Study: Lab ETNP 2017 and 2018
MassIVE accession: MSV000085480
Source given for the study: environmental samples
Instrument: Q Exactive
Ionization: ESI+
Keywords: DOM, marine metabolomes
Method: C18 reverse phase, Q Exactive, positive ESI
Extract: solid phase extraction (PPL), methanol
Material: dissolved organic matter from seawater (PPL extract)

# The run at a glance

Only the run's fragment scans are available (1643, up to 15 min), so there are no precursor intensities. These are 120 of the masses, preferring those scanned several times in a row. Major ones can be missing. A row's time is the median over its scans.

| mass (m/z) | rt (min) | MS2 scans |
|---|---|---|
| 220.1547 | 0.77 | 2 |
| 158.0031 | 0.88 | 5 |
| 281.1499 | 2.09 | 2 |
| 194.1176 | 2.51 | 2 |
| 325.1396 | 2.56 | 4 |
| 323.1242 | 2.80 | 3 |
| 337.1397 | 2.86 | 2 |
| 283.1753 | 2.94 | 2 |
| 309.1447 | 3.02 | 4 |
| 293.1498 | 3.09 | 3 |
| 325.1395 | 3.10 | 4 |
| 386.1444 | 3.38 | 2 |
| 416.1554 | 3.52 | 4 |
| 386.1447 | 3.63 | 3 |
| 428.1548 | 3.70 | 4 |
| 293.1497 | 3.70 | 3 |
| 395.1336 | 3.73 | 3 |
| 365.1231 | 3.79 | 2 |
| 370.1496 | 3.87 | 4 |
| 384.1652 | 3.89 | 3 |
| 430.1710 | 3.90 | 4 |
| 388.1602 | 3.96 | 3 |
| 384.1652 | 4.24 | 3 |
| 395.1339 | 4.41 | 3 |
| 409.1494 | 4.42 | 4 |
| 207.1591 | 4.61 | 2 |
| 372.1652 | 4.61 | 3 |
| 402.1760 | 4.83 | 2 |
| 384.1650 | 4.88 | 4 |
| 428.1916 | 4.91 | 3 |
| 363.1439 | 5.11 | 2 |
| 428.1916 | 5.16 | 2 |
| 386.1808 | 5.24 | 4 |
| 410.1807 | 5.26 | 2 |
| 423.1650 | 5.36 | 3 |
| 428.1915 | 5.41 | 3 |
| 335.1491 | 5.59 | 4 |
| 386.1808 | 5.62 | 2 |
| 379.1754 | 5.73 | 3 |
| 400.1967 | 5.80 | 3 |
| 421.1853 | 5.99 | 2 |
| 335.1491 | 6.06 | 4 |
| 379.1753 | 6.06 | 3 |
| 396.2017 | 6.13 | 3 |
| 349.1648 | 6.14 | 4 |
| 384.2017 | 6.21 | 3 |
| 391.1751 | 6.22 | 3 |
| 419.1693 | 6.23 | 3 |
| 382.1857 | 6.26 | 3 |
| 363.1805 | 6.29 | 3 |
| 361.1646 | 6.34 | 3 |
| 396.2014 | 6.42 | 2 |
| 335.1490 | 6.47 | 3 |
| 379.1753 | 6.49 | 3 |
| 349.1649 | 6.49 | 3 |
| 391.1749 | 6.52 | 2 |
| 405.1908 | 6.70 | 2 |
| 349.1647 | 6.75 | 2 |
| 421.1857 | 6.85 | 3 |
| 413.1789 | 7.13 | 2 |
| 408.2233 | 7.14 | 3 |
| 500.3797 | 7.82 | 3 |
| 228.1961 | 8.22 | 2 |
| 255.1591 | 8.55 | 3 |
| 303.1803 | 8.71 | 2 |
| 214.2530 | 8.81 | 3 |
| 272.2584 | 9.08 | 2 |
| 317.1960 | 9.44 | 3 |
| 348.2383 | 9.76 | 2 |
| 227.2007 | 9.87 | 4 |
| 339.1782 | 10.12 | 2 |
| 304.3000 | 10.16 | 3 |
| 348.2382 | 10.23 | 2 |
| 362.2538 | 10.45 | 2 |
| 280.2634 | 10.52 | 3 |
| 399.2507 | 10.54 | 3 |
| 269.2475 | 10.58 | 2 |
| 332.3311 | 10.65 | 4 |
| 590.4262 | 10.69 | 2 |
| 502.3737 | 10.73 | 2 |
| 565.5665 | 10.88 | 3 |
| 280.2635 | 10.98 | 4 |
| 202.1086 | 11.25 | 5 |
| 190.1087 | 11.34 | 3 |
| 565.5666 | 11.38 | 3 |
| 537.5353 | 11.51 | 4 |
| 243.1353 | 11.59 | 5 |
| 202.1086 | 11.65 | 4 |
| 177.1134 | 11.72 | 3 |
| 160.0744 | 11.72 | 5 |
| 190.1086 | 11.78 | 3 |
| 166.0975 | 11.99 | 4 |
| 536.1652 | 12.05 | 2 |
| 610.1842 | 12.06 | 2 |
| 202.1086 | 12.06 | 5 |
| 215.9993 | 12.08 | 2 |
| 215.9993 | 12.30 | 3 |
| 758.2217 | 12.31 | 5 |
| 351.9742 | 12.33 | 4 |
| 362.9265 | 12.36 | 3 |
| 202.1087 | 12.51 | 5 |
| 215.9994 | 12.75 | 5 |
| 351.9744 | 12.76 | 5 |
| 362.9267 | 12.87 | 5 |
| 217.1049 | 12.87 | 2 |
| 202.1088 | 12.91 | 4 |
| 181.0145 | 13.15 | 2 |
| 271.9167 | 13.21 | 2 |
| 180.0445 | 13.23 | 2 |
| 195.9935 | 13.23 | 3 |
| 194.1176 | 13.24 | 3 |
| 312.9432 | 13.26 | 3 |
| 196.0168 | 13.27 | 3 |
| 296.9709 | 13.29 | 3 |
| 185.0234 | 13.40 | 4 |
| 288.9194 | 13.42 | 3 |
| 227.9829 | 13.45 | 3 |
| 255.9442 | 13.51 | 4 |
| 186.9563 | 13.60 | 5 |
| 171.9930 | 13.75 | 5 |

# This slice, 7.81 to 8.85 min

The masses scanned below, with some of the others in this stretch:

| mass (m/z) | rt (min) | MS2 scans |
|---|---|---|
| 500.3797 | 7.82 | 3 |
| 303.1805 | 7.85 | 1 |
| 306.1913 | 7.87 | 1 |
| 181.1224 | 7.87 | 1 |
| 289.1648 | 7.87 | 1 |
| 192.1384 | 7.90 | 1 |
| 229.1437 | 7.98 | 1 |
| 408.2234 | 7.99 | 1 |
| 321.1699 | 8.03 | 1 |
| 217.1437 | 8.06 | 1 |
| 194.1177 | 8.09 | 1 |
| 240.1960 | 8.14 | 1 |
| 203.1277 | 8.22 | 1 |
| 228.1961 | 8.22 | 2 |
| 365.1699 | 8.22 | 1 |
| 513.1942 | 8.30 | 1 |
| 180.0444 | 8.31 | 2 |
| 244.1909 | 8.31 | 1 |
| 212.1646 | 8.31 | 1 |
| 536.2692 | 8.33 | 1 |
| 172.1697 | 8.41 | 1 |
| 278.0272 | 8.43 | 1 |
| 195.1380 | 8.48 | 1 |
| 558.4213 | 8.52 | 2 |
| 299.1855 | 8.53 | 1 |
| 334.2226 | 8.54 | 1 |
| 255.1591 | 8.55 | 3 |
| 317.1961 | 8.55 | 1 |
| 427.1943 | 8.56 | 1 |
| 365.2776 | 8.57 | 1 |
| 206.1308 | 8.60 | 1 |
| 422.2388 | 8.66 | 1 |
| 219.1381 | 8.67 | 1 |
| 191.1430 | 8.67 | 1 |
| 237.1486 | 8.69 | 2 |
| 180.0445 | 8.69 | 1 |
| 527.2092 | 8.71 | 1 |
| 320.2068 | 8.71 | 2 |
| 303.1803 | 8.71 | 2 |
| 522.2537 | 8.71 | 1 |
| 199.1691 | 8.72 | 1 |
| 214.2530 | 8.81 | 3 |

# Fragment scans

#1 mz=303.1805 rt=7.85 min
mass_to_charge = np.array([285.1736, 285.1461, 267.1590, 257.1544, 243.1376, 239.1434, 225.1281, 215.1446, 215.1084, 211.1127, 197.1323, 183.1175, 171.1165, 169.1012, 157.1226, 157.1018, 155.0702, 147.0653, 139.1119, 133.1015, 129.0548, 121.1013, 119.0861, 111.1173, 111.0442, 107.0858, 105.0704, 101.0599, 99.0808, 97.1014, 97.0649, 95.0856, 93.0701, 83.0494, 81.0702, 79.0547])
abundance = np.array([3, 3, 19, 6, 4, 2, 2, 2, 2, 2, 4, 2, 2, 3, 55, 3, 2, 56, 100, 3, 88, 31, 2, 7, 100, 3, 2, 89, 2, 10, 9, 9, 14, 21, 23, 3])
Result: The ion is C15H27O6+.
Assigned peaks:
- 81.0702: C6H9+
- 83.0494: C5H7O+
- 93.0701: C7H9+
- 95.0856: C7H11+
- 97.0649: C6H9O+
- 97.1014: C7H13+
- 101.0599: C5H9O2+
- 111.0442: C6H7O2+
- 111.1173: C8H15+
- 121.1013: C9H13+
- 129.0548: C6H9O3+
- 139.1119: C9H15O+
- 147.0653: C6H11O4+
- 157.1226: C9H17O2+
- 267.1590: C15H23O4+ (2 H2O lost)

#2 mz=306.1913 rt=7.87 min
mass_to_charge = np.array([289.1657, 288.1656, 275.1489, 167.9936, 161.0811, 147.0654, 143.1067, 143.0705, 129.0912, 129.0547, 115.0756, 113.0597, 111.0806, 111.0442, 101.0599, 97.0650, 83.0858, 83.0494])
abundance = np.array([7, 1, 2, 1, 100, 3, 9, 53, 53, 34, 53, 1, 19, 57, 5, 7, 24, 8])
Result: The ion is C14H28NO6+.
Assigned peaks:
- 83.0494: C5H7O+
- 83.0858: C6H11+
- 97.0650: C6H9O+
- 101.0599: C5H9O2+
- 111.0442: C6H7O2+
- 111.0806: C7H11O+
- 115.0756: C6H11O2+
- 129.0547: C6H9O3+
- 129.0912: C7H13O2+
- 143.0705: C7H11O3+
- 143.1067: C8H15O2+
- 161.0811: C7H13O4+
- 289.1657: C14H25O6+ (NH3 lost)

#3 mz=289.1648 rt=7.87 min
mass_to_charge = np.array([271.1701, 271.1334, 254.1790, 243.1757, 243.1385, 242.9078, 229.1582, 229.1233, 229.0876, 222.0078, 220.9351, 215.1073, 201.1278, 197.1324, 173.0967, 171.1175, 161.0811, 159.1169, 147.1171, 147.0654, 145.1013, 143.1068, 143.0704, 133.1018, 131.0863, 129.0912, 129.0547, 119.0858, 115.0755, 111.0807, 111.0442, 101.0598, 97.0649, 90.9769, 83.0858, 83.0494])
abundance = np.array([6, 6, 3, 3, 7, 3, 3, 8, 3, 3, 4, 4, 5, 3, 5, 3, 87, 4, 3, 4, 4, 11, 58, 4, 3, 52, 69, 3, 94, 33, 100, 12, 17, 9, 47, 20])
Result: Best ion formula, uncertain: C14H25O6+.
Assigned peaks:
- 83.0494: C5H7O+
- 83.0858: C6H11+
- 97.0649: C6H9O+
- 101.0598: C5H9O2+
- 111.0442: C6H7O2+
- 111.0807: C7H11O+
- 115.0755: C6H11O2+
- 129.0547: C6H9O3+
- 129.0912: C7H13O2+
- 133.1018: C10H13+
- 143.0704: C7H11O3+
- 143.1068: C8H15O2+
- 147.0654: C6H11O4+
- 161.0811: C7H13O4+
- 173.0967: C12H13O+

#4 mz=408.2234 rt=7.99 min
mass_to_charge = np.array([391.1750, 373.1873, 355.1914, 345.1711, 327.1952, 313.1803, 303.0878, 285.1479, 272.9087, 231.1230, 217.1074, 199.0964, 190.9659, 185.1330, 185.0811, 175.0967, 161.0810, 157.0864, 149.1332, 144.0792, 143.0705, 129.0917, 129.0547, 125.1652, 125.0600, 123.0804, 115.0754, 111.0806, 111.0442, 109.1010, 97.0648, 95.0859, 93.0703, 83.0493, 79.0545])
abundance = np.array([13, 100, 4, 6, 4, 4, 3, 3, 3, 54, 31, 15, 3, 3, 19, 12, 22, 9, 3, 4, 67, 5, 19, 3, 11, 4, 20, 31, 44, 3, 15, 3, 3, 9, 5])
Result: The ion is C18H34NO9+. Class: Glycerolipids.
Assigned peaks:
- 79.0545: C6H7+
- 83.0493: C5H7O+
- 97.0648: C6H9O+
- 111.0442: C6H7O2+
- 111.0806: C7H11O+
- 115.0754: C6H11O2+
- 125.0600: C7H9O2+
- 129.0547: C6H9O3+
- 129.0917: C7H13O2+
- 143.0705: C7H11O3+
- 157.0864: C8H13O3+
- 161.0810: C7H13O4+
- 175.0967: C8H15O4+
- 185.0811: C9H13O4+
- 199.0964: C10H15O4+
- 217.1074: C10H17O5+
- 231.1230: C11H19O5+

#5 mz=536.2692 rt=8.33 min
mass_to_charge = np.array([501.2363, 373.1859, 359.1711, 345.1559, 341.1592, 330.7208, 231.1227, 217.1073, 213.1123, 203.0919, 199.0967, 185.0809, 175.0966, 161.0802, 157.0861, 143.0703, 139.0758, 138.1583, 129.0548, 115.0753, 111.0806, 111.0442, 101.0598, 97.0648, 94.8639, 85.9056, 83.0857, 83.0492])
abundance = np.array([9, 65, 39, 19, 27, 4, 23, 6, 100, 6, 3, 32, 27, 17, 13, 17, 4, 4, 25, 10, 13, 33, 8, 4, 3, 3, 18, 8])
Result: Best ion formula, uncertain: C24H42NO12+.
Assigned peaks:
- 83.0492: C5H7O+
- 83.0857: C6H11+
- 97.0648: C6H9O+
- 101.0598: C5H9O2+
- 111.0442: C6H7O2+
- 111.0806: C7H11O+
- 115.0753: C6H11O2+
- 129.0548: C6H9O3+
- 143.0703: C7H11O3+
- 157.0861: C8H13O3+
- 161.0802: C7H13O4+
- 175.0966: C8H15O4+
- 185.0809: C9H13O4+
- 203.0919: C9H15O5+
- 213.1123: C11H17O4+
- 217.1073: C10H17O5+
- 231.1227: C11H19O5+
- 341.1592: C17H25O7+
- 359.1711: C17H27O8+
- 373.1859: C18H29O8+

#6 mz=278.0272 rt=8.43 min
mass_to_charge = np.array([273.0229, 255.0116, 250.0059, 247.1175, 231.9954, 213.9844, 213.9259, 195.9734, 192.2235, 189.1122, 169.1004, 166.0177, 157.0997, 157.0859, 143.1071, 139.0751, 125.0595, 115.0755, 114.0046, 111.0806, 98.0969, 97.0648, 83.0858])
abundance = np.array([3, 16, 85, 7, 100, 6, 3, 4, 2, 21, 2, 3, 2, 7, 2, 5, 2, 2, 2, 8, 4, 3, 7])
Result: Likely metal adduct ion.

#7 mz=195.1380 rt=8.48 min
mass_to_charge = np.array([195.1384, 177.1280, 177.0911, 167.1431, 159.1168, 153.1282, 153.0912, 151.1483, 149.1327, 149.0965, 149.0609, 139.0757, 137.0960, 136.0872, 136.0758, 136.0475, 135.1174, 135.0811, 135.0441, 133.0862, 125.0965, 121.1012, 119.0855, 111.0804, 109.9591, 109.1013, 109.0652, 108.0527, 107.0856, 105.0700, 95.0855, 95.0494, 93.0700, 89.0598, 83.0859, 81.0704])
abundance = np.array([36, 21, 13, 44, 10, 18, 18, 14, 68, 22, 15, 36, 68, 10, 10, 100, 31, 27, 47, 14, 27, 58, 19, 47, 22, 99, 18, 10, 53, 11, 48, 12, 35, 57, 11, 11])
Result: C12H19O2+; most likely C12H18O2 as [M+H]+. No structure assigned.
Assigned peaks:
- 81.0704: C6H9+
- 83.0859: C6H11+
- 93.0700: C7H9+
- 95.0494: C6H7O+
- 95.0855: C7H11+
- 105.0700: C8H9+ (C4H10O2 lost)
- 107.0856: C8H11+ (C4H8O2 lost)
- 109.0652: C7H9O+ (C5H10O lost)
- 109.1013: C8H13+ (C4H6O2 lost)
- 111.0804: C7H11O+ (C5H8O lost)
- 119.0855: C9H11+ (C3H8O2 lost)
- 121.1012: C9H13+ (C3H6O2 lost)
- 125.0965: C8H13O+ (C4H6O lost)
- 135.0811: C9H11O+ (C3H8O lost)
- 135.1174: C10H15+ (C2H4O2 lost)
- 137.0960: C9H13O+ (C3H6O lost)
- 139.0757: C8H11O2+ (C4H8 lost)
- 149.0965: C10H13O+ (C2H6O lost)
- 149.1327: C11H17+ (CH2O2 lost)
- 151.1483: C11H19+ (CO2 lost)
- 153.0912: C9H13O2+ (C3H6 lost)
- 153.1282: C10H17O+ (C2H2O lost)
- 159.1168: C12H15+ (2 H2O lost)
- 167.1431: C11H19O+ (CO lost)
- 177.1280: C12H17O+ (H2O lost)
- 195.1384: C12H19O2+ precursor

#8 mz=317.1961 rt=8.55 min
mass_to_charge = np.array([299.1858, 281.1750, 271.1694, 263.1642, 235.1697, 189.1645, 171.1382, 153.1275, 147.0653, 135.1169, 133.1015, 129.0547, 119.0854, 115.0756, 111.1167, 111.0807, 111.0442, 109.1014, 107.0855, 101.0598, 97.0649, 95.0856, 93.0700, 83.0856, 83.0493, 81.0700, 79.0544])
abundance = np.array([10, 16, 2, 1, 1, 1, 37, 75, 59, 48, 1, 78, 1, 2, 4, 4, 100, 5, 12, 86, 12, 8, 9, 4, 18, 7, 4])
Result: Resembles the [M+H]+ spectrum of 3-hydroxydecanoyl glutamic acid (CCCCCCCC(O)CC(=O)NC(CCC(=O)O)C(=O)O, m/z 318.1911); the precursor differs by +CH -N. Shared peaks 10, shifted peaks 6. Formula C16H28O6, [M+H]+. The formula is firmer than the structure.
Assigned peaks:
- 79.0544: C6H7+
- 81.0700: C6H9+
- 83.0493: C5H7O+
- 83.0856: C6H11+
- 93.0700: C7H9+
- 95.0856: C7H11+
- 97.0649: C6H9O+
- 101.0598: C5H9O2+
- 107.0855: C8H11+
- 109.1014: C8H13+
- 129.0547: C6H9O3+
- 135.1169: C10H15+
- 147.0653: C6H11O4+
- 153.1275: C10H17O+
- 281.1750: C16H25O4+ (2 H2O lost)
- 299.1858: C16H27O5+ (H2O lost)

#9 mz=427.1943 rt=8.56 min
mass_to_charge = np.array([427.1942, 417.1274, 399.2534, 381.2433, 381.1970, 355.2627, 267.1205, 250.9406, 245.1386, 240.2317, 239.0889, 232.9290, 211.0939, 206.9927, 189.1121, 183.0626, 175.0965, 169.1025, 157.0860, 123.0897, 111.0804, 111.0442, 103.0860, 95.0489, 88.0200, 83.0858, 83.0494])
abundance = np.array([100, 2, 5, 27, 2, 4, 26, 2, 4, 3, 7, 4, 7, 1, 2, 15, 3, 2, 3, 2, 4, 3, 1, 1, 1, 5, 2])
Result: The ion is C19H32NaO9+.
Assigned peaks:
- 83.0494: C5H7O+
- 83.0858: C6H11+
- 95.0489: C6H7O+
- 111.0442: C6H7O2+
- 111.0804: C7H11O+
- 157.0860: C8H13O3+
- 175.0965: C8H15O4+
- 183.0626: C7H12NaO4+
- 189.1121: C9H17O4+
- 211.0939: C9H16NaO4+
- 239.0889: C10H16NaO5+
- 245.1386: C12H21O5+
- 267.1205: C12H20NaO5+
- 427.1942: C19H32NaO9+ precursor

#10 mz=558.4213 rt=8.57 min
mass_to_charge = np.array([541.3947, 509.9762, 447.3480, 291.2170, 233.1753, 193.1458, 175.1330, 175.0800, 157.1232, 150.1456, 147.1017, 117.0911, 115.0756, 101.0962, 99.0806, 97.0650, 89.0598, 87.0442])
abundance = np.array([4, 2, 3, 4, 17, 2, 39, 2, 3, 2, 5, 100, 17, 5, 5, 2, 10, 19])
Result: [M+NH4]+ of C27H56O10; best candidate, uncertain: PPG (9), CC(O)COC(C)COC(C)COC(C)COC(C)COC(C)COC(C)COC(C)COC(C)CO.
Assigned peaks:
- 87.0442: C4H7O2+
- 89.0598: C4H9O2+
- 99.0806: C6H11O+
- 101.0962: C6H13O+
- 115.0756: C6H11O2+
- 117.0911: C6H13O2+
- 147.1017: C7H15O3+
- 175.1330: C9H19O3+
- 233.1753: C12H25O4+
Structure candidates for C27H56O10 [M+NH4]+, most likely first:
- PPG (9), CC(O)COC(C)COC(C)COC(C)COC(C)COC(C)COC(C)COC(C)COC(C)CO: 0.66
- not listed: 0.34

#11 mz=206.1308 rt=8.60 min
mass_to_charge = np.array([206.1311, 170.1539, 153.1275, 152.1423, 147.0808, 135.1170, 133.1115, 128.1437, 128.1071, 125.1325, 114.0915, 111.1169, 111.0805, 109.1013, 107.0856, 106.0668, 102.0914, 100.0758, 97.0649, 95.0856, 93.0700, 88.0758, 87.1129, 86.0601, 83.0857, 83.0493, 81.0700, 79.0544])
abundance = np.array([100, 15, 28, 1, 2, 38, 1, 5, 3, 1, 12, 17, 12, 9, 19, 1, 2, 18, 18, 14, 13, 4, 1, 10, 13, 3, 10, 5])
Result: Best ion formula, uncertain: C10H21ClNO+.
Assigned peaks:
- 79.0544: C6H7+
- 81.0700: C6H9+
- 83.0493: C5H7O+
- 83.0857: C6H11+
- 86.0601: C4H8NO+
- 88.0758: C4H10NO+
- 93.0700: C7H9+
- 95.0856: C7H11+
- 97.0649: C6H9O+
- 100.0758: C5H10NO+
- 107.0856: C8H11+
- 109.1013: C8H13+
- 111.0805: C7H11O+
- 111.1169: C8H15+ (C2H6ClNO lost)
- 114.0915: C6H12NO+ (C4H9Cl lost)
- 128.1071: C7H14NO+ (C3H7Cl lost)
- 128.1437: C8H18N+ (C2H3ClO lost)
- 170.1539: C10H20NO+ (HCl lost)
- 206.1311: C10H21ClNO+ precursor

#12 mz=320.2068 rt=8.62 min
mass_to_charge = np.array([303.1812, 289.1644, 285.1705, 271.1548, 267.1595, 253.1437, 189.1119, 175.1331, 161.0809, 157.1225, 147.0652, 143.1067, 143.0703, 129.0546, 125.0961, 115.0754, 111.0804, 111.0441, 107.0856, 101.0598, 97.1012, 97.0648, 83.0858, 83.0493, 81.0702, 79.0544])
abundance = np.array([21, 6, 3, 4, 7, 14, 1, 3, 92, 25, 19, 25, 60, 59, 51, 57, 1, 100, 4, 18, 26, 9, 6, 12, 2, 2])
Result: The ion is C15H30NO6+.
Assigned peaks:
- 83.0493: C5H7O+
- 83.0858: C6H11+
- 97.0648: C6H9O+
- 97.1012: C7H13+
- 101.0598: C5H9O2+
- 107.0856: C8H11+
- 111.0441: C6H7O2+
- 115.0754: C6H11O2+
- 125.0961: C8H13O+
- 129.0546: C6H9O3+
- 143.0703: C7H11O3+
- 143.1067: C8H15O2+
- 147.0652: C6H11O4+
- 157.1225: C9H17O2+
- 161.0809: C7H13O4+
- 253.1437: C14H21O4+
- 267.1595: C15H23O4+ (2 H2O + NH3 lost)
- 271.1548: C14H23O5+
- 289.1644: C14H25O6+ (CH5N lost)
- 303.1812: C15H27O6+ (NH3 lost)

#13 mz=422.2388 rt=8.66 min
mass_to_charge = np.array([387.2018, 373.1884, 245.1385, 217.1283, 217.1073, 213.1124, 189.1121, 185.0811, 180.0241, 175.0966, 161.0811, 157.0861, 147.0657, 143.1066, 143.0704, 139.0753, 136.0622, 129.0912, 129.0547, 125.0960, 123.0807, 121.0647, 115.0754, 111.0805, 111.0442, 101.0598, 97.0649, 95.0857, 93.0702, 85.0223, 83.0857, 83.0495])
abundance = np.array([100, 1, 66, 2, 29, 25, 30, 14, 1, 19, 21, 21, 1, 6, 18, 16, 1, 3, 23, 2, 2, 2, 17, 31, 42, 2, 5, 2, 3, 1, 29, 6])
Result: C19H36NO9+; most likely C19H32O9 as [M+NH4]+. No structure assigned.
Assigned peaks:
- 83.0495: C5H7O+
- 83.0857: C6H11+
- 97.0649: C6H9O+
- 111.0442: C6H7O2+
- 111.0805: C7H11O+
- 115.0754: C6H11O2+
- 129.0547: C6H9O3+
- 139.0753: C8H11O2+
- 143.0704: C7H11O3+
- 143.1066: C8H15O2+
- 157.0861: C8H13O3+
- 161.0811: C7H13O4+
- 175.0966: C8H15O4+
- 185.0811: C9H13O4+
- 189.1121: C9H17O4+
- 213.1124: C11H17O4+
- 217.1073: C10H17O5+
- 245.1385: C12H21O5+
- 387.2018: C19H31O8+ (H2O + NH3 lost)

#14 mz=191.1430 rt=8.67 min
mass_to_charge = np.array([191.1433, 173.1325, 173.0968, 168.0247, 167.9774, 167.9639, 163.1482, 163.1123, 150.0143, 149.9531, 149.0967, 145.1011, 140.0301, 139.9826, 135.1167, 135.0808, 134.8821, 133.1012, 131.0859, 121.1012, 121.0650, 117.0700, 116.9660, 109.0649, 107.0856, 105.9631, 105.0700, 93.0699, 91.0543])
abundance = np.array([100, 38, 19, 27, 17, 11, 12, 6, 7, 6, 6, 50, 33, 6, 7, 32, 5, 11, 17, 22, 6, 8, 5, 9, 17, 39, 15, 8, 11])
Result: Best ion formula, uncertain: C13H19O+.
Assigned peaks:
- 91.0543: C7H7+
- 93.0699: C7H9+ (C6H10O lost)
- 105.0700: C8H9+ (C5H10O lost)
- 107.0856: C8H11+ (C5H8O lost)
- 109.0649: C7H9O+ (C6H10 lost)
- 117.0700: C9H9+ (C4H10O lost)
- 121.0650: C8H9O+ (C5H10 lost)
- 121.1012: C9H13+ (C4H6O lost)
- 131.0859: C10H11+ (C3H8O lost)
- 133.1012: C10H13+ (C3H6O lost)
- 135.0808: C9H11O+ (C4H8 lost)
- 135.1167: C10H15+ (C3H4O lost)
- 145.1011: C11H13+ (C2H6O lost)
- 149.0967: C10H13O+ (C3H6 lost)
- 163.1123: C11H15O+ (C2H4 lost)
- 163.1482: C12H19+ (CO lost)
- 173.1325: C13H17+ (H2O lost)
- 191.1433: C13H19O+ precursor

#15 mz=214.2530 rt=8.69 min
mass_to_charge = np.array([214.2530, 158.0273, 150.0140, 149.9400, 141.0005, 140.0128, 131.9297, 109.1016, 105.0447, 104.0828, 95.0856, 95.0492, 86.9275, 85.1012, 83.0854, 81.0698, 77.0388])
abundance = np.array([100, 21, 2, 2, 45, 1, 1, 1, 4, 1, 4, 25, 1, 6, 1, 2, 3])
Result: Best ion formula, uncertain: C14H32N+.

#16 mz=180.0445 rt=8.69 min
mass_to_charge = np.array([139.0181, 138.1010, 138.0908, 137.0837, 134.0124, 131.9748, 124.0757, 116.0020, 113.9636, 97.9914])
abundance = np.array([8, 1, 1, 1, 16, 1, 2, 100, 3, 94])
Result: Reads as calcium adduct ion (CaC6H10N3O+).

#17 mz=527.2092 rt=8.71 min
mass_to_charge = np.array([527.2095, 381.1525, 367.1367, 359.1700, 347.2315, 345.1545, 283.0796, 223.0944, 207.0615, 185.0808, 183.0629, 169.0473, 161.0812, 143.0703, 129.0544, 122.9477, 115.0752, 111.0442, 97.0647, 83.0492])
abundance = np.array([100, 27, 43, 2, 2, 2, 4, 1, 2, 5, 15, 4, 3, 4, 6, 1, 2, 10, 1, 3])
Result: C23H36NaO12+; most likely C23H36O12 as [M+Na]+. No structure assigned.
Assigned peaks:
- 83.0492: C5H7O+
- 111.0442: C6H7O2+
- 115.0752: C6H11O2+
- 129.0544: C6H9O3+
- 143.0703: C7H11O3+
- 161.0812: C7H13O4+
- 169.0473: C6H10NaO4+
- 183.0629: C7H12NaO4+
- 185.0808: C9H13O4+
- 283.0796: C11H16NaO7+
- 345.1545: C16H25O8+
- 359.1700: C17H27O8+
- 367.1367: C16H24NaO8+
- 381.1525: C17H26NaO8+
- 527.2095: C23H36NaO12+ precursor

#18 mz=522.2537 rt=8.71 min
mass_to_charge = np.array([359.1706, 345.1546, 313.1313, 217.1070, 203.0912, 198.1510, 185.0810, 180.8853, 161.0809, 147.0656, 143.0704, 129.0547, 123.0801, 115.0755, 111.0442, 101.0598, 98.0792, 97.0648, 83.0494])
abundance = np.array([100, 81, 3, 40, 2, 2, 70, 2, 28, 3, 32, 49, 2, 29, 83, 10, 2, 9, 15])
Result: Comes out with scan 17, and together they fit one molecule, C23H36O12, as [M+Na]+ there and [M+NH4]+ here. The ion is then C23H40NO12+.
Assigned peaks:
- 83.0494: C5H7O+
- 97.0648: C6H9O+
- 101.0598: C5H9O2+
- 111.0442: C6H7O2+
- 115.0755: C6H11O2+
- 129.0547: C6H9O3+
- 143.0704: C7H11O3+
- 161.0809: C7H13O4+
- 185.0810: C9H13O4+
- 217.1070: C10H17O5+
- 345.1546: C16H25O8+
- 359.1706: C17H27O8+

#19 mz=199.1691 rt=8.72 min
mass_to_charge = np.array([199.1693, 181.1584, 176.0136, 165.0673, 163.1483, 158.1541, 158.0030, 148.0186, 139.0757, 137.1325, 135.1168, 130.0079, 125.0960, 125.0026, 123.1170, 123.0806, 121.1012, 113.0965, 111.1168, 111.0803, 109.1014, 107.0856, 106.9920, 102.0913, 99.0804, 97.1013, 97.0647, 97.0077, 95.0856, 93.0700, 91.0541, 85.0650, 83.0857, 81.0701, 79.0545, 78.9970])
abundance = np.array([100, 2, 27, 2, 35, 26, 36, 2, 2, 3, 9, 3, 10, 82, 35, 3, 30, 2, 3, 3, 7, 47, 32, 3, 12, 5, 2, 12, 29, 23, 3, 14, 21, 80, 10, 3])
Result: C12H23O2+; most likely C12H22O2 as [M+H]+. No structure assigned.
Assigned peaks:
- 79.0545: C6H7+
- 81.0701: C6H9+
- 83.0857: C6H11+
- 85.0650: C5H9O+
- 93.0700: C7H9+
- 95.0856: C7H11+
- 97.1013: C7H13+
- 99.0804: C6H11O+
- 107.0856: C8H11+
- 109.1014: C8H13+ (C4H10O2 lost)
- 121.1012: C9H13+
- 123.1170: C9H15+ (C3H8O2 lost)
- 125.0960: C8H13O+ (C4H10O lost)
- 135.1168: C10H15+
- 163.1483: C12H19+ (2 H2O lost)
- 199.1693: C12H23O2+ precursor

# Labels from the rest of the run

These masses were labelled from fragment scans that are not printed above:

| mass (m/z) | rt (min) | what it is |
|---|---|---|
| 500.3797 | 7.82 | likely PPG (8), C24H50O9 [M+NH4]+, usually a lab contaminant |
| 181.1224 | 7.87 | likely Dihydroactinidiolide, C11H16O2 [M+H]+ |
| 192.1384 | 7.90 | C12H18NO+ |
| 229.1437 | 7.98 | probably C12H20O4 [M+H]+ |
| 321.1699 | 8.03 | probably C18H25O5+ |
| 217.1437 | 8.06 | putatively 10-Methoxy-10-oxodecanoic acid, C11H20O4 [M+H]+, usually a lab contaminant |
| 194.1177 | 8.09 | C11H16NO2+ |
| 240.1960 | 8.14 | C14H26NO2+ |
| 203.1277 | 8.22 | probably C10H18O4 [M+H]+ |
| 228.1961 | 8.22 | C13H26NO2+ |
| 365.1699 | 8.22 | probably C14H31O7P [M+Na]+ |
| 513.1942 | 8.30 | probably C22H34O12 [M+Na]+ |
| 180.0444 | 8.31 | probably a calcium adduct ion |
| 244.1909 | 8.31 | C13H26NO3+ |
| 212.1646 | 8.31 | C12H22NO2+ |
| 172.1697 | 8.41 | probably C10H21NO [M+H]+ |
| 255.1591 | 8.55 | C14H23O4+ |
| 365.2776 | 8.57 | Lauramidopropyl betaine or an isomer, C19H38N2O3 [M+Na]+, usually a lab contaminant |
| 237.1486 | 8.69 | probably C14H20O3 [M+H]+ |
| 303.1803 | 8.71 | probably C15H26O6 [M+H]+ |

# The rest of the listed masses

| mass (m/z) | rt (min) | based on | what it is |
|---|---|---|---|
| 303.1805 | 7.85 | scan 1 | C15H27O6+ |
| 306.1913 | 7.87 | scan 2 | C14H28NO6+ |
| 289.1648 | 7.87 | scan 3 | tentatively C14H25O6+ |
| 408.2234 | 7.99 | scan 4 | C18H34NO9+ |
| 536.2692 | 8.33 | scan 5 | tentatively C24H42NO12+ |
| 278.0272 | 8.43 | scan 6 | probably a metal adduct ion |
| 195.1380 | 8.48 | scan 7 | probably C12H18O2 [M+H]+ |
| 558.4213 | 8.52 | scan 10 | tentatively PPG (9), C27H56O10 [M+NH4]+, usually a lab contaminant |
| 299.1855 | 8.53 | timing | probably [M+H-H2O]+ of the molecule that gives 317.1961 (C16H28O6) |
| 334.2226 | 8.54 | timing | probably [M+NH4]+ of the molecule that gives 317.1961 (C16H28O6) |
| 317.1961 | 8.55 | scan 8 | probably C16H28O6 [M+H]+ |
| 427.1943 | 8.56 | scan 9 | C19H32NaO9+ |
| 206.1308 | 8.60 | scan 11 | tentatively C10H21ClNO+ |
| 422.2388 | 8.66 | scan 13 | probably C19H32O9 [M+NH4]+ |
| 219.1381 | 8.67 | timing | probably [M+H-H2O]+ of the molecule that gives 237.1486 (C14H20O3) |
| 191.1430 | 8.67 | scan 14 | tentatively C13H19O+ |
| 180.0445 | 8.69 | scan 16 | probably a calcium adduct ion |
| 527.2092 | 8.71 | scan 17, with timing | probably [M+Na]+ of the molecule that gives 522.2537 (C23H36O12) |
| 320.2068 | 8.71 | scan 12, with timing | probably [M+NH4]+ of the molecule that gives 303.1803 (C15H26O6) |
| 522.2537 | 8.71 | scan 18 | probably C23H36O12 [M+NH4]+ |
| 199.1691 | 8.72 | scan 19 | probably C12H22O2 [M+H]+ |
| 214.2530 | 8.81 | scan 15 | tentatively C14H32N+ |

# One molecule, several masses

- At 8.55 min, 3 masses probably come from one molecule, C16H28O6: 317.1961 [M+H]+, 334.2226 [M+NH4]+ and 299.1855 [M+H-H2O]+.
- At 8.69 min, 2 masses probably come from one molecule, C14H20O3: 237.1486 [M+H]+ and 219.1381 [M+H-H2O]+.
- At 8.71 min, 2 masses probably come from one molecule, C15H26O6: 303.1803 [M+H]+ and 320.2068 [M+NH4]+.
- At 8.71 min, 2 masses probably come from one molecule, C23H36O12: 522.2537 [M+NH4]+ and 527.2092 [M+Na]+.